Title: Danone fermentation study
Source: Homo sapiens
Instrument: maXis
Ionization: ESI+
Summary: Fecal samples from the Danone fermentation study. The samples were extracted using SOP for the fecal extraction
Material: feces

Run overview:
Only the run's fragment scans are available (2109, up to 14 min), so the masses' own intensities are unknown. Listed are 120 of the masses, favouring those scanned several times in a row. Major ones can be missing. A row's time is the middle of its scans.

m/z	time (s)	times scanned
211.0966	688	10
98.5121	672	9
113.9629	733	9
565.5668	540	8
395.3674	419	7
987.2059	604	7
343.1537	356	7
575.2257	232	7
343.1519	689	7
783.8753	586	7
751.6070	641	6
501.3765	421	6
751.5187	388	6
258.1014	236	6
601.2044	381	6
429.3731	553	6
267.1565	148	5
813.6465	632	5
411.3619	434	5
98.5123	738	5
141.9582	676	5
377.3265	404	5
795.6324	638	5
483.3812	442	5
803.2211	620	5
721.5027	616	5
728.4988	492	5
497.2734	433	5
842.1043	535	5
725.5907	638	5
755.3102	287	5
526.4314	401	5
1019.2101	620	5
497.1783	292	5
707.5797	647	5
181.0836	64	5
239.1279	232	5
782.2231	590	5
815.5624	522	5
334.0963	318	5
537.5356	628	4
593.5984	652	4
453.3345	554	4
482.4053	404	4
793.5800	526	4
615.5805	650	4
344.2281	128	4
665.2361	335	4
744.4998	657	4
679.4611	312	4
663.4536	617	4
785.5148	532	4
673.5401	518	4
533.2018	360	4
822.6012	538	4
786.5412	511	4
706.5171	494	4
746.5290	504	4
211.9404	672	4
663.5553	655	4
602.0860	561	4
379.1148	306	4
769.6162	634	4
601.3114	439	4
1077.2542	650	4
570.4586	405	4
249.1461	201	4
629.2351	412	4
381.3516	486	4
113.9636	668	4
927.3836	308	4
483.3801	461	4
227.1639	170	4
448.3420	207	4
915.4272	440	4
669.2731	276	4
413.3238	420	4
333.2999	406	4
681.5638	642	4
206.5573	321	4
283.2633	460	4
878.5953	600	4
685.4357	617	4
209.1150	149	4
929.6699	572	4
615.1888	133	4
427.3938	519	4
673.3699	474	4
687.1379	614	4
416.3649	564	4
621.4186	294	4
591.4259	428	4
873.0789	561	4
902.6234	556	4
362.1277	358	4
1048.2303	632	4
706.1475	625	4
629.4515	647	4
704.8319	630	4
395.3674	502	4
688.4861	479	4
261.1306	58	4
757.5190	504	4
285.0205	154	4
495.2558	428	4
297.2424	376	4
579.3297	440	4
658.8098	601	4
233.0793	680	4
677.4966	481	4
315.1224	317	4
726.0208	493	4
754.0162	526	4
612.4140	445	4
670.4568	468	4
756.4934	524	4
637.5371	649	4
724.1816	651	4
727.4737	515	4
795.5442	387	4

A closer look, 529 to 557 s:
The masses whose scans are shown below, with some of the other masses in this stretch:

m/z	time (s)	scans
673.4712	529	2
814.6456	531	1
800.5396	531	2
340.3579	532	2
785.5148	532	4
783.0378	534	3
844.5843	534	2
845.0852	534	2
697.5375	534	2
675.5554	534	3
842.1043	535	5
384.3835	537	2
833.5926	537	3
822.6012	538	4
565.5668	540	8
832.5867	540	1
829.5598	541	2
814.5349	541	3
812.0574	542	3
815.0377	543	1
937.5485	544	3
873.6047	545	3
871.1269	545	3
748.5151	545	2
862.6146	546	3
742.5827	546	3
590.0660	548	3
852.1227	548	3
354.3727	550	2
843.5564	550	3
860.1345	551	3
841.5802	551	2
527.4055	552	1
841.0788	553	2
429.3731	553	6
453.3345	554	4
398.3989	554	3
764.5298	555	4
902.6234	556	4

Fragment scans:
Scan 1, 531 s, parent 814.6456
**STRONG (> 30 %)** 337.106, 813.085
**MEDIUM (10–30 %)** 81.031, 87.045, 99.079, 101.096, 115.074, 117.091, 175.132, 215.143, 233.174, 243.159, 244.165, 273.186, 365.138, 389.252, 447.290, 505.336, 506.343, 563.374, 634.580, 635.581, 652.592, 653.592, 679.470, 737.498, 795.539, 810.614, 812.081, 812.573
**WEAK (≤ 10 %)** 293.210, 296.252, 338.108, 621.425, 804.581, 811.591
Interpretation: Best ion formula, uncertain: C46H88NO10+.

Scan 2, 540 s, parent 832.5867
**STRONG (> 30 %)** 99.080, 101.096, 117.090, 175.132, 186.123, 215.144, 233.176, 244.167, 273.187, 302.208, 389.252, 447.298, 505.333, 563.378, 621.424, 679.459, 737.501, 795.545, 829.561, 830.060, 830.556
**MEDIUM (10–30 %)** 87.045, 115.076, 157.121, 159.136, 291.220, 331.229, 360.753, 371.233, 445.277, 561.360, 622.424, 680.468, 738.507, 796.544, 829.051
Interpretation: A weak lead: PC 40:7, C48H82NO8P, [M+H]+. This spectrum alone may not be enough to confirm it. (p = 0.53).
Peaks:
- 737.501 C41H72NO8P+•
- 680.468 C38H67NO7P+
- 679.459 C38H66NO7P+•
- 622.424 C35H61NO6P+
- 621.424 C36H62O6P+
- 561.360 C32H52NO5P+•
- 505.333 C29H48NO4P+•
- 447.298 C26H41NO5+•
- 371.233 C20H36O4P+
- 291.220 C18H29NO2+•
- 233.176 C15H23NO+•
- 215.144 C15H19O+
- 175.132 C9H19O3+
- 157.121 C9H17O2+
- 117.090 C6H13O2+
- 115.076 C6H11O2+
- 101.096 C6H13O+
- 99.080 C6H11O+
- 87.045 C4H7O2+

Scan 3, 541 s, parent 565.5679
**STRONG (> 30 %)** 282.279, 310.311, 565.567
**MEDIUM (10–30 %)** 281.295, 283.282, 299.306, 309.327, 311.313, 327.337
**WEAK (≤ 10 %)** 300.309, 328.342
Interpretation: Likely N-[2-(hexadecanoylamino)ethyl]octadecanamide, CCCCCCCCCCCCCCCCCC(=O)NCCNC(=O)CCCCCCCCCCCCCCC or a close isomer (C36H72N2O2, [M+H]+). (p = 0.73). Likely class: Fatty Acyls.
Peaks:
- 565.567 precursor
- 327.337 C20H43N2O+
- 310.311 C20H40NO+
- 309.327 C20H41N2+
- 299.306 C18H39N2O+
- 282.279 C18H36NO+
- 281.295 C18H37N2+

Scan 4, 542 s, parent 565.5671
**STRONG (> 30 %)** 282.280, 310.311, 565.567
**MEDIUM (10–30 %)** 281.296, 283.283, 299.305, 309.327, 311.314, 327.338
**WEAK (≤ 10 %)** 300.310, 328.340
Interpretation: Likely N-[2-(hexadecanoylamino)ethyl]octadecanamide, CCCCCCCCCCCCCCCCCC(=O)NCCNC(=O)CCCCCCCCCCCCCCC or a close isomer (C36H72N2O2, [M+H]+). (p = 0.73). Likely class: Fatty Acyls.
Peaks:
- 565.567 precursor
- 327.338 C20H43N2O+
- 310.311 C20H40NO+
- 309.327 C20H41N2+
- 299.305 C18H39N2O+
- 282.280 C18H36NO+
- 281.296 C18H37N2+

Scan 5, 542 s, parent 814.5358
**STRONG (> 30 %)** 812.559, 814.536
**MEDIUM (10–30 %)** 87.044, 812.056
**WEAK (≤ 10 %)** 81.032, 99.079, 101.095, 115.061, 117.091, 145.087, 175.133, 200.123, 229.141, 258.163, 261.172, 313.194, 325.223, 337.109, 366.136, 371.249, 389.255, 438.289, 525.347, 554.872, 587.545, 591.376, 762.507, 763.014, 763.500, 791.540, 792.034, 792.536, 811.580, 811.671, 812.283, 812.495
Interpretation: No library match. No confident formula. Fragments with one fitting formula: 145.087 C7H13O3+, 117.091 C6H13O2+, 87.044 C4H7O2+.

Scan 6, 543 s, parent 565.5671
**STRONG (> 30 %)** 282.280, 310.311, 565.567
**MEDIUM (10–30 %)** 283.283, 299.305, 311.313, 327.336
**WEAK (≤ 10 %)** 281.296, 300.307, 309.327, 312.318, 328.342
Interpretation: Likely N-[2-(hexadecanoylamino)ethyl]octadecanamide, CCCCCCCCCCCCCCCCCC(=O)NCCNC(=O)CCCCCCCCCCCCCCC or a close isomer (C36H72N2O2, [M+H]+). (p = 0.73). Likely class: Fatty Acyls.
Peaks:
- 565.567 precursor
- 327.336 C20H43N2O+
- 310.311 C20H40NO+
- 309.327 C20H41N2+
- 299.305 C18H39N2O+
- 282.280 C18H36NO+
- 281.296 C18H37N2+

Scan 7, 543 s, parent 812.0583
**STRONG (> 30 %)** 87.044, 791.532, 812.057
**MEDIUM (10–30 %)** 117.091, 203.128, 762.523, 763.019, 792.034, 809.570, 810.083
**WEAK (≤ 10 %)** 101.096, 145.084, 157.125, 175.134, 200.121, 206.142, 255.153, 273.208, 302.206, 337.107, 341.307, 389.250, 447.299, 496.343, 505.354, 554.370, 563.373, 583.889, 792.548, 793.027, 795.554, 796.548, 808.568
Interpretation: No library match. No confident formula. Fragments with one fitting formula: 101.096 C6H13O+, 87.044 C4H7O2+.

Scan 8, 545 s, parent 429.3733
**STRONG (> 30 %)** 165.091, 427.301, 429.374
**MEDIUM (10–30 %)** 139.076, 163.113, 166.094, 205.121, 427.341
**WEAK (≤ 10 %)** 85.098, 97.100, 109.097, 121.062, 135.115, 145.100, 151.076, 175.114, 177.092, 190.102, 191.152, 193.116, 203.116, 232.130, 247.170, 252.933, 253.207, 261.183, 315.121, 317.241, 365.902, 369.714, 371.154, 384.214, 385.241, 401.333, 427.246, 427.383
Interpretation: Best ion formula, uncertain: C29H49O2+.

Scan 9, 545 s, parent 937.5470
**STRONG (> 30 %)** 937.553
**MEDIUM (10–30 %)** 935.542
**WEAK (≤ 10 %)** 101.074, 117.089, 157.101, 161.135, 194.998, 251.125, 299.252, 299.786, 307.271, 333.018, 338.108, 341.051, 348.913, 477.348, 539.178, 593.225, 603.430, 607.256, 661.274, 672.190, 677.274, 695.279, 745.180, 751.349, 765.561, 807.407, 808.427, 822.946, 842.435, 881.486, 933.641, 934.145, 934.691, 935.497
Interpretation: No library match. No confident formula. Losses from the precursor: C4H8 to 881.486. Fragments with one fitting formula: 157.101 C12H13+.

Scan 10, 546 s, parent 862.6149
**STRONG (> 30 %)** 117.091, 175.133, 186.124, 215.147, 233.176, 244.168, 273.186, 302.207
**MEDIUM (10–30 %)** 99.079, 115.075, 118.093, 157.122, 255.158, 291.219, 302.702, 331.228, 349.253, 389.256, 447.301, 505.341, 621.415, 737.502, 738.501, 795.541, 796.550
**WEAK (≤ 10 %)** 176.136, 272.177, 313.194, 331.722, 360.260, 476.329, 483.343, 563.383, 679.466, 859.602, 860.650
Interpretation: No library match. No confident formula. Fragments with one fitting formula: 115.075 C6H11O2+.

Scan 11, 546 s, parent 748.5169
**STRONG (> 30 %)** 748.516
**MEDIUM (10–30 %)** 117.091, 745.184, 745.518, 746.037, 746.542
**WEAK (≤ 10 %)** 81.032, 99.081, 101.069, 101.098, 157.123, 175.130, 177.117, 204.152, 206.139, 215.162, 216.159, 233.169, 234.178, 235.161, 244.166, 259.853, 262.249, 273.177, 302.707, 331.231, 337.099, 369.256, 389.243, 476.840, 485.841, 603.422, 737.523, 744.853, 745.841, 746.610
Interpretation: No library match. No confident formula. Fragments with one fitting formula: 157.123 C9H17O2+, 117.091 C6H13O2+.

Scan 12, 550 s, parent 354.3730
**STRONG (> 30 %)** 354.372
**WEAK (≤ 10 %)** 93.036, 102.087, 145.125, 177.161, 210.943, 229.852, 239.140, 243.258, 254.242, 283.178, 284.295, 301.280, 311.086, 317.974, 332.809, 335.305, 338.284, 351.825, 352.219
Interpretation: Best ion formula, uncertain: C23H48NO+. This scan alone may not settle the call.

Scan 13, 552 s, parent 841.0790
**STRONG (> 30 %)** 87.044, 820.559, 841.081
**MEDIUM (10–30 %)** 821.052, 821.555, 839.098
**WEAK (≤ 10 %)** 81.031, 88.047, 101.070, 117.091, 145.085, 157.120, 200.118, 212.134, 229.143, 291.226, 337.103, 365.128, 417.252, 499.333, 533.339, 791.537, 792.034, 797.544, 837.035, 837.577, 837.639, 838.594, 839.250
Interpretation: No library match. No confident formula. Fragments with one fitting formula: 117.091 C6H13O2+, 87.044 C4H7O2+.

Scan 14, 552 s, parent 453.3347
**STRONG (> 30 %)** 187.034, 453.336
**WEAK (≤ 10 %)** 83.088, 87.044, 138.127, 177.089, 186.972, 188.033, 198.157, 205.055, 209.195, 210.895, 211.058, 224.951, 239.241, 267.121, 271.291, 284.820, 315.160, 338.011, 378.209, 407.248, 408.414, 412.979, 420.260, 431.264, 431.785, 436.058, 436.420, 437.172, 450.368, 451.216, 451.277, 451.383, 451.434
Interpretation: Best ion formula, uncertain: C30H45O3+. This scan alone may not settle the call.

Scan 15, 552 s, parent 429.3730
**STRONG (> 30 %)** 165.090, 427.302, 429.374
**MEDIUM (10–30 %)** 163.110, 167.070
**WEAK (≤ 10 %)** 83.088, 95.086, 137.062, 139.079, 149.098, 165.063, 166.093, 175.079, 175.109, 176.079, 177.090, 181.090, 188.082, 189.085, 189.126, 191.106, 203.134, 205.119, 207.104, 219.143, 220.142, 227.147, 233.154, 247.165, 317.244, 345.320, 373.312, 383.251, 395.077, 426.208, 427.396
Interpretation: The ion is C29H49O2+.

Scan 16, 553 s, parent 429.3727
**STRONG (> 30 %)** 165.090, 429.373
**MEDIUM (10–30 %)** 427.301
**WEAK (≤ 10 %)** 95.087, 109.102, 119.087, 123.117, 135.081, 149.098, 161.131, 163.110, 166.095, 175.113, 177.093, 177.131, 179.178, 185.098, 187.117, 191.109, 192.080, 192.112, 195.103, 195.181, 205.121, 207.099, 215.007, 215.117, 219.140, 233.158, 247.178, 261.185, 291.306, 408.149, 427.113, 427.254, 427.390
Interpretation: The ion is C29H49O2+.

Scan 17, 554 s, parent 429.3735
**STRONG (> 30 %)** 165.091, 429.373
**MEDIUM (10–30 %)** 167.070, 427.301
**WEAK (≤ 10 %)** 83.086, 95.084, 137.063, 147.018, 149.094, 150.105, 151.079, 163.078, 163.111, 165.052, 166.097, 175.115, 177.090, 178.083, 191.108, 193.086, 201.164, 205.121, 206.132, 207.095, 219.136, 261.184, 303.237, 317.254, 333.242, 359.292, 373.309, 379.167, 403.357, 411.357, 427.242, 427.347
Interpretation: The ion is C29H49O2+.

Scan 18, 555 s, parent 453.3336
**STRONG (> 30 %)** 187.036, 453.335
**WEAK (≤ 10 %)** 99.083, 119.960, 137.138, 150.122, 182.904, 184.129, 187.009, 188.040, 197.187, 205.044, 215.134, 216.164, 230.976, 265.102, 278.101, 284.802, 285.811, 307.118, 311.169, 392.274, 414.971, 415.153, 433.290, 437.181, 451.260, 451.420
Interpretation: Best ion formula, uncertain: C30H45O3+. This scan alone may not settle the call.

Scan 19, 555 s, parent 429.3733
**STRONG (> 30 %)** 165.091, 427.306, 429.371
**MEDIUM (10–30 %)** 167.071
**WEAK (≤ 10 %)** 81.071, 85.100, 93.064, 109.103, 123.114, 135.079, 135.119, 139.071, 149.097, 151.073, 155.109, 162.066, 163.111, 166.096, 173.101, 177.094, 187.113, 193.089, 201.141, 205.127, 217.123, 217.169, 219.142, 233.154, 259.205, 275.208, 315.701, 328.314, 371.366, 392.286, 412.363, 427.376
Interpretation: The ion is C29H49O2+.

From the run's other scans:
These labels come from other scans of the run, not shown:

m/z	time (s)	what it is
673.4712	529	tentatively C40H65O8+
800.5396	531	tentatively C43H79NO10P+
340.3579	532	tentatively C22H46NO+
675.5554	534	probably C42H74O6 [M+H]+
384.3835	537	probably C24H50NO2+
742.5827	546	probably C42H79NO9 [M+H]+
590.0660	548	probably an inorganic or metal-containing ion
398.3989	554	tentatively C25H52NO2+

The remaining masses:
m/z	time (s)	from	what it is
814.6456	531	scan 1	tentatively C46H88NO10+
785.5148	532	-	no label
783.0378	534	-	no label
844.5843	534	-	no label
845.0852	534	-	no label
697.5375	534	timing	probably [M+Na]+ of the molecule that gives 675.5554 (C42H74O6)
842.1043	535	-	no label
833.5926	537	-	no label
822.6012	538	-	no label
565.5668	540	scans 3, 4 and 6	likely N-[2-(hexadecanoylamino)ethyl]octadecanamide or an isomer, C36H72N2O2 [M+H]+, usually a lab contaminant
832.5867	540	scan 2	tentatively PC 40:7, C48H82NO8P [M+H]+
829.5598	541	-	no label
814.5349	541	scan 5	no label
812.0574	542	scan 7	no label
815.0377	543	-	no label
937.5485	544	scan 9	no label
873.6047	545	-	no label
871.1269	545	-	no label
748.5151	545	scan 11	no label
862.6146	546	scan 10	no label
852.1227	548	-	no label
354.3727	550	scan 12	tentatively C23H48NO+
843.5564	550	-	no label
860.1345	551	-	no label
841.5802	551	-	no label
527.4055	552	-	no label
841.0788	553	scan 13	no label
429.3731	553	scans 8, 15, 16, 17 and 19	tentatively C29H49O2+
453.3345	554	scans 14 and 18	tentatively C30H45O3+
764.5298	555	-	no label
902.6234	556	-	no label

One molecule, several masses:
- At 534 s, 2 masses probably come from one molecule, C42H74O6: 675.5554 [M+H]+ and 697.5375 [M+Na]+.